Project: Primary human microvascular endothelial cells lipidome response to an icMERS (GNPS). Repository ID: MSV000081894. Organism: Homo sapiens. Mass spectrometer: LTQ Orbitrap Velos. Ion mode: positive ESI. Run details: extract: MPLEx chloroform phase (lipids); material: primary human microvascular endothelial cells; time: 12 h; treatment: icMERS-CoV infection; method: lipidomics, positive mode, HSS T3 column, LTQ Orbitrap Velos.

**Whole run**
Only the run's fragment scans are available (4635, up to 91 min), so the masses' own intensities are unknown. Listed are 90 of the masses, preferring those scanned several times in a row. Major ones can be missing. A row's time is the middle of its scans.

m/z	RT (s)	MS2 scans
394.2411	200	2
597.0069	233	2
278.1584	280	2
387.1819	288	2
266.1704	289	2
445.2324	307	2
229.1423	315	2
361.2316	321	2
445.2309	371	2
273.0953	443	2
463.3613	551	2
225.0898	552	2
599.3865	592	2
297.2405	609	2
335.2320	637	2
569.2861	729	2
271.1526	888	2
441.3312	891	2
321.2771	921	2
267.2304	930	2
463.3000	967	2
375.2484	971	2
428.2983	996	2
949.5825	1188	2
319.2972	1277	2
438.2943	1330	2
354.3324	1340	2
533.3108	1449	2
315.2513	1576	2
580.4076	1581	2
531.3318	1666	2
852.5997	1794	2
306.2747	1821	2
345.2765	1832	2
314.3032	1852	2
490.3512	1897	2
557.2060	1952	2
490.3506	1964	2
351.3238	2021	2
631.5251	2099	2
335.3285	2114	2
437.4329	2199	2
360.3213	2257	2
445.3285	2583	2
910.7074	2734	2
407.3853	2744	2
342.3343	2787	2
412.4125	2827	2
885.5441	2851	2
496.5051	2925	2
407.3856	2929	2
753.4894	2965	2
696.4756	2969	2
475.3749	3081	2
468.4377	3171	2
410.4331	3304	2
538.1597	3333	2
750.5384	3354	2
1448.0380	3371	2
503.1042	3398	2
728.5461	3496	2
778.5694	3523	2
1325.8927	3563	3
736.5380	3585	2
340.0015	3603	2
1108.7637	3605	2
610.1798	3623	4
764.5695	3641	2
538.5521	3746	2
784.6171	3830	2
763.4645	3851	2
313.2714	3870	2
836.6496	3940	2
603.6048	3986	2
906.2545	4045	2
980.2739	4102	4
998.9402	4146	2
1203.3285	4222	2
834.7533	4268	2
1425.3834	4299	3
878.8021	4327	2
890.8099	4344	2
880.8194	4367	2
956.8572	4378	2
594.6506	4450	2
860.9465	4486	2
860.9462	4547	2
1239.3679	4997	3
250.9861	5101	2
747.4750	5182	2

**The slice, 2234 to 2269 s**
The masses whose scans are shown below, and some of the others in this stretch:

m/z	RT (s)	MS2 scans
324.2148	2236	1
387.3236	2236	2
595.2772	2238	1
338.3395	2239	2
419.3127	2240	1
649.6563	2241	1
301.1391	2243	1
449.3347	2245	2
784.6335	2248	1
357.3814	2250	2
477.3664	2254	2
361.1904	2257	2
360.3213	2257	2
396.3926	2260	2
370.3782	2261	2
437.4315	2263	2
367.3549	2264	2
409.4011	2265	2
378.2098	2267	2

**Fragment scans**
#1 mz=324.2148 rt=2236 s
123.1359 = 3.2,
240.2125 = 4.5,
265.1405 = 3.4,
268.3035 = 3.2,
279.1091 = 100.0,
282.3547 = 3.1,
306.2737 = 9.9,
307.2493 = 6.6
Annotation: Tentative composition C18H30NO4+.

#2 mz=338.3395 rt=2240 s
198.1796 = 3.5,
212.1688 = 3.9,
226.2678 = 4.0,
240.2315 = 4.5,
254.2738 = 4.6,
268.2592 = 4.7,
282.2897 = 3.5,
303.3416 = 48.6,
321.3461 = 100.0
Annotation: Tentative composition C22H44NO+. This scan alone may not settle the call. Much of the strong signal is not assigned to this ion.

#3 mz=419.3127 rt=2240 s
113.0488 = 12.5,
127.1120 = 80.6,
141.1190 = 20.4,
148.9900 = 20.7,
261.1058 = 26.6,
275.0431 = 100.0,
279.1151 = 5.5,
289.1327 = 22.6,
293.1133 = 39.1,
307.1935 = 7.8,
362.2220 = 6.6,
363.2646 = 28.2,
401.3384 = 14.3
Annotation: Tentative composition C26H43O4+. Much of the strong signal is not assigned to this ion.

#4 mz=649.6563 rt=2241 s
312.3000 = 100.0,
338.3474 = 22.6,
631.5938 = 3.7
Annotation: Tentative composition C42H85N2O2+. This scan alone may not settle the call. (p = 0.80)

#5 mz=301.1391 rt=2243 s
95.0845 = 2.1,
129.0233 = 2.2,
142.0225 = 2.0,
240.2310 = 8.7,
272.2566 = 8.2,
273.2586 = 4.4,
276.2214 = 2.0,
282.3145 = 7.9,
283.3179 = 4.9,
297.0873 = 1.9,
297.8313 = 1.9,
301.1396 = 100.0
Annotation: Tentative composition C16H22NaO4+.

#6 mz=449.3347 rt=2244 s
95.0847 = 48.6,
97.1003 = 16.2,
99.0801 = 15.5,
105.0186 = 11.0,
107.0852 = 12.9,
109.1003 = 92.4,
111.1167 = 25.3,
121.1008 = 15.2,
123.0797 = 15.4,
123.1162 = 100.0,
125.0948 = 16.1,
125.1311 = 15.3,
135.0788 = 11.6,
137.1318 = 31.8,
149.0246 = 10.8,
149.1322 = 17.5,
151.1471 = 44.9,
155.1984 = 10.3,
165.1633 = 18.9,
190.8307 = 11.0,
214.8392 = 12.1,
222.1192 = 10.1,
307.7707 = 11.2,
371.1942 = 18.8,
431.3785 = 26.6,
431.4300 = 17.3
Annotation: Formula candidates: C26H45N2O4+, score 0.55. If right, neutral C26H44N2O4, [M+H]+. Assuming C26H45N2O4+: fragment formulas: 165.1633 C12H21+, 151.1471 C11H19+, 149.1322 C11H17+, 137.1318 C10H17+, 135.0788 C9H11O+, 125.1311 C9H17+, 125.0948 C8H13O+, 123.1162 C9H15+, 123.0797 C8H11O+, 121.1008 C9H13+, 111.1167 C8H15+, 109.1003 C8H13+, 107.0852 C8H11+, 105.0186 C3H5O4+, 99.0801 C6H11O+, 97.1003 C7H13+, 95.0847 C7H11+.

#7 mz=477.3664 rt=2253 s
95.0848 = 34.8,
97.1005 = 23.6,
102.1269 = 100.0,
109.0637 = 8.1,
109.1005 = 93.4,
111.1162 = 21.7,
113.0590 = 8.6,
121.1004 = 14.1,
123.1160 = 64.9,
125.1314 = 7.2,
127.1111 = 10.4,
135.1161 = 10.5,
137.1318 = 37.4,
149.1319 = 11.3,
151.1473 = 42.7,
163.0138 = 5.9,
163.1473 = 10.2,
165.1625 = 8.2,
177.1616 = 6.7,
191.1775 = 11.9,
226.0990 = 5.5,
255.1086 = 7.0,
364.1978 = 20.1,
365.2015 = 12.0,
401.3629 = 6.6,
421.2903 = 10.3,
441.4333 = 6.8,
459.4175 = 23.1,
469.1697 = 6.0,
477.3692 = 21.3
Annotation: Formula candidates: C28H49N2O4+, score 0.55. If right, neutral C28H48N2O4, [M+H]+. Assuming C28H49N2O4+: peaks explained: 191.1775 C14H23+, 165.1625 C12H21+, 163.1473 C12H19+, 151.1473 C11H19+, 149.1319 C11H17+, 137.1318 C10H17+, 135.1161 C10H15+, 127.1111 C8H15O+, 125.1314 C9H17+, 123.1160 C9H15+, 121.1004 C9H13+, 113.0590 C6H9O2+, 111.1162 C8H15+, 109.1005 C8H13+, 109.0637 C7H9O+, 102.1269 C6H16N+, 97.1005 C7H13+, 95.0848 C7H11+.

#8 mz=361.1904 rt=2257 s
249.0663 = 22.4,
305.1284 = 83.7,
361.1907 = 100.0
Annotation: C21H30O3P+; most likely C21H29O3P as [M+H]+. No structure assigned. (p = 0.70). Class: Benzene and substituted derivatives.
Peak assignments: 249.0663 = C13H14O3P+ loss of C8H16; 305.1284 = C17H22O3P+ loss of C4H8; 361.1907 = C21H30O3P+ precursor
Structure candidates for C21H29O3P [M+H]+, most likely first: CC(C)(C)c1ccc(OP(C)(=O)Oc2ccc(C(C)(C)C)cc2)cc1: 0.20; CC(C)(C)c1ccccc1OP(C)(=O)Oc1ccccc1C(C)(C)C (in silico): 0.04; none of these: 0.76

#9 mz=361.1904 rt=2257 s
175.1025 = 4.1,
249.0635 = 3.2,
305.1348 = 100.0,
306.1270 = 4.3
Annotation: Tentative composition C21H30O3P+. This scan alone may not settle the call.

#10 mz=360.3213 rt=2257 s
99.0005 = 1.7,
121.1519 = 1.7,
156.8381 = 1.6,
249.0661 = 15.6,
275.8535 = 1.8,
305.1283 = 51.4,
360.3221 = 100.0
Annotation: Tentative composition C22H43NNaO+. This ion alone may not settle the call.

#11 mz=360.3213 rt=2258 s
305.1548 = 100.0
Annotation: Tentative composition C22H43NNaO+. This ion alone may not settle the call. Much of the strong signal is not assigned to this ion.

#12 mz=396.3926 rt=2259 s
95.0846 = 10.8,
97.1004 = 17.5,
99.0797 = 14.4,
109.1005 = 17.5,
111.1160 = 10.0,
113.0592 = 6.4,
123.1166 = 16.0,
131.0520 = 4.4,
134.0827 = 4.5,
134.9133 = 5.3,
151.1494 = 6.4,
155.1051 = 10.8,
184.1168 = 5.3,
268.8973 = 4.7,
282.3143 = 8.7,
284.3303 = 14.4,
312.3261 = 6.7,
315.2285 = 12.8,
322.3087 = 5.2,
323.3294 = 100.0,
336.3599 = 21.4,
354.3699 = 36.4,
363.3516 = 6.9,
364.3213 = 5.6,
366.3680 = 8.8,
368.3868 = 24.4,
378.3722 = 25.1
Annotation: Small ions: 123.1166 C9H15+, 113.0592 C6H9O2+, 111.1160 C8H15+, 109.1005 C8H13+, 99.0797 C6H11O+, 97.1004 C7H13+, 95.0846 C7H11+. Formula candidates: C24H50N3O+, score 0.24.

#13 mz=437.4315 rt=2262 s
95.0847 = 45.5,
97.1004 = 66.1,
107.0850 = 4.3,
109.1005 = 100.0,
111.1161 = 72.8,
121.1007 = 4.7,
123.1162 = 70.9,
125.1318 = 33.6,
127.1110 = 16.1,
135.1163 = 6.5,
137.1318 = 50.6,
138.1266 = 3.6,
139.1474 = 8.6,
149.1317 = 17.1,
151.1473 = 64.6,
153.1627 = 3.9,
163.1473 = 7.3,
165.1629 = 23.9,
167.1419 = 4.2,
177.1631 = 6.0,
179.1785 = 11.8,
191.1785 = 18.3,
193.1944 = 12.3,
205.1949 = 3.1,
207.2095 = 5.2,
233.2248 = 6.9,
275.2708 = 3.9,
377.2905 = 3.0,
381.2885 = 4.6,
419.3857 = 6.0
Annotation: C29H57O2+; most likely C29H56O2 as [M+H]+. No structure assigned. (p = 0.86).
Peak assignments: 95.0847 = C7H11+; 97.1004 = C7H13+; 107.0850 = C8H11+; 109.1005 = C8H13+; 111.1161 = C8H15+; 121.1007 = C9H13+; 123.1162 = C9H15+; 125.1318 = C9H17+; 127.1110 = C8H15O+; 135.1163 = C10H15+; 137.1318 = C10H17+; 139.1474 = C10H19+; 149.1317 = C11H17+; 151.1473 = C11H19+; 163.1473 = C12H19+; 165.1629 = C12H21+; 167.1419 = C11H19O+; 177.1631 = C13H21+; 179.1785 = C13H23+; 191.1785 = C14H23+; 193.1944 = C14H25+; 207.2095 = C15H27+; 233.2248 = C17H29+

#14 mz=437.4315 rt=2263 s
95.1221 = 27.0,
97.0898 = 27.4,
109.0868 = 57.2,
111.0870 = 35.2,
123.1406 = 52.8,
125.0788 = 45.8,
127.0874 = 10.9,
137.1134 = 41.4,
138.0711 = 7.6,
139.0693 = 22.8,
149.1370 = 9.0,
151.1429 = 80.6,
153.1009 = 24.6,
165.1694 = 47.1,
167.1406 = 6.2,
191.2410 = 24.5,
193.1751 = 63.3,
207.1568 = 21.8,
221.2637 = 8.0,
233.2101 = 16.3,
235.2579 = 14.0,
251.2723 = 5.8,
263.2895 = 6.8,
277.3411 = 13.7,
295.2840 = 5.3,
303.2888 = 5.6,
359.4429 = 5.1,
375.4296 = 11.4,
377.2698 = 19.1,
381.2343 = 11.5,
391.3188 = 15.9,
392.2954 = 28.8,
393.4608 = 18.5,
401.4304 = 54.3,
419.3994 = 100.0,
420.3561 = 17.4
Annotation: Composition C29H57O2+; not identified further. This scan alone may not settle the call. Much of the strong signal is not assigned to this ion.

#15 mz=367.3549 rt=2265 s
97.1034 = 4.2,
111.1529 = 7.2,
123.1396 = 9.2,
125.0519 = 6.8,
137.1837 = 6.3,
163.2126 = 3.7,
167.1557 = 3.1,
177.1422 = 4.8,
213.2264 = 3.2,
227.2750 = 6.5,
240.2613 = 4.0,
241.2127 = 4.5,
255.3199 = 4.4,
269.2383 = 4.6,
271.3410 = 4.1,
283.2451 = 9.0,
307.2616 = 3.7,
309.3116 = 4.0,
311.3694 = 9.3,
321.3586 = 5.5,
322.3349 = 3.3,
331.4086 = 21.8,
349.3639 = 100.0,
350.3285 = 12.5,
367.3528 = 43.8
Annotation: Composition C24H47O2+; not identified further. This scan alone may not settle the call. Much of the strong signal is not assigned to this ion.

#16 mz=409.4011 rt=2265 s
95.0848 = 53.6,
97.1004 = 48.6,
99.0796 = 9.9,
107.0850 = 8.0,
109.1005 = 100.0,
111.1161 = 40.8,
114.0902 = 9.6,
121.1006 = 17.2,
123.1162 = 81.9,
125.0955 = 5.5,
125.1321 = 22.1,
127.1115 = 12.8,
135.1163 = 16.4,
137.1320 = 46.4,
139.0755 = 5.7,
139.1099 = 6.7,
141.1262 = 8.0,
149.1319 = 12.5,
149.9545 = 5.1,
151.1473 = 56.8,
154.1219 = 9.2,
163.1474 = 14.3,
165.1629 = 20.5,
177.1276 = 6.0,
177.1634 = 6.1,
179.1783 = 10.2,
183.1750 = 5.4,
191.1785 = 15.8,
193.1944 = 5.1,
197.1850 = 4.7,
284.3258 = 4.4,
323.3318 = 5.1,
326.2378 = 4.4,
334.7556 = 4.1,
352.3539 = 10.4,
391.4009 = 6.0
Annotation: C27H53O2+; most likely C27H52O2 as [M+H]+. No structure assigned. (p = 0.93).
Peak assignments: 95.0848 = C7H11+; 97.1004 = C7H13+; 99.0796 = C6H11O+; 107.0850 = C8H11+; 109.1005 = C8H13+; 111.1161 = C8H15+; 121.1006 = C9H13+; 123.1162 = C9H15+; 125.0955 = C8H13O+; 125.1321 = C9H17+; 127.1115 = C8H15O+; 135.1163 = C10H15+; 137.1320 = C10H17+; 141.1262 = C9H17O+; 149.1319 = C11H17+; 151.1473 = C11H19+; 163.1474 = C12H19+; 165.1629 = C12H21+; 177.1634 = C13H21+; 179.1783 = C13H23+; 191.1785 = C14H23+; 193.1944 = C14H25+

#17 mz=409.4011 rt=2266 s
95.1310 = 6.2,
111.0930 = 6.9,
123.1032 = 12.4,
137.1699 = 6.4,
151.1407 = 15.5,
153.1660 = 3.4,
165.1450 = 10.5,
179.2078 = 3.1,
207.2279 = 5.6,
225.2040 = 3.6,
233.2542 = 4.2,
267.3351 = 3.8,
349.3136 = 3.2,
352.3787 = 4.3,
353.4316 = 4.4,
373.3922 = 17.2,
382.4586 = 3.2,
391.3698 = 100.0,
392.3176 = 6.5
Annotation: Composition C27H53O2+; not identified further. This scan alone may not settle the call. Much of the strong signal is not assigned to this ion.

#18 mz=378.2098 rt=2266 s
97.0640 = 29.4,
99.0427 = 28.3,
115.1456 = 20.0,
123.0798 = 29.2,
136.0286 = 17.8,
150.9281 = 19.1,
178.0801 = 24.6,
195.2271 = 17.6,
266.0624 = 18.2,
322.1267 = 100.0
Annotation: Tentative composition C17H32NO8+. This spectrum alone may not be enough to confirm it.

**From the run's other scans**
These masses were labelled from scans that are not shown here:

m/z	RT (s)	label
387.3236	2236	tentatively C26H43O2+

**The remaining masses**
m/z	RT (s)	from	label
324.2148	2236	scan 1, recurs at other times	tentatively C18H30NO4+ (perhaps background, or a peak's tail)
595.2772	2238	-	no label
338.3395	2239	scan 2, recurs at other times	tentatively C22H44NO+ (the spectrum may be mixed) (perhaps background, or a peak's tail)
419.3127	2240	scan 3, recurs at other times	tentatively C26H43O4+ (the spectrum may be mixed) (perhaps background, or a peak's tail)
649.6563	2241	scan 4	tentatively C42H85N2O2+
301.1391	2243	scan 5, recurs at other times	tentatively C16H22NaO4+ (perhaps background, or a peak's tail)
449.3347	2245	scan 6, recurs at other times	no label (perhaps background, or a peak's tail)
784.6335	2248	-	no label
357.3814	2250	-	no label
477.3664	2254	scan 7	no label
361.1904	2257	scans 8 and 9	probably C21H29O3P [M+H]+
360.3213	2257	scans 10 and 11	tentatively C22H43NNaO+
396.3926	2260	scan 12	no label
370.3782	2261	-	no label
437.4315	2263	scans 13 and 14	probably C29H56O2 [M+H]+
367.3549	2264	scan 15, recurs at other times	probably C24H47O2+ (the spectrum may be mixed) (perhaps background, or a peak's tail)
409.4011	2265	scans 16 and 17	probably C27H52O2 [M+H]+
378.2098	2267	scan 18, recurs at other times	tentatively C17H32NO8+ (perhaps background, or a peak's tail)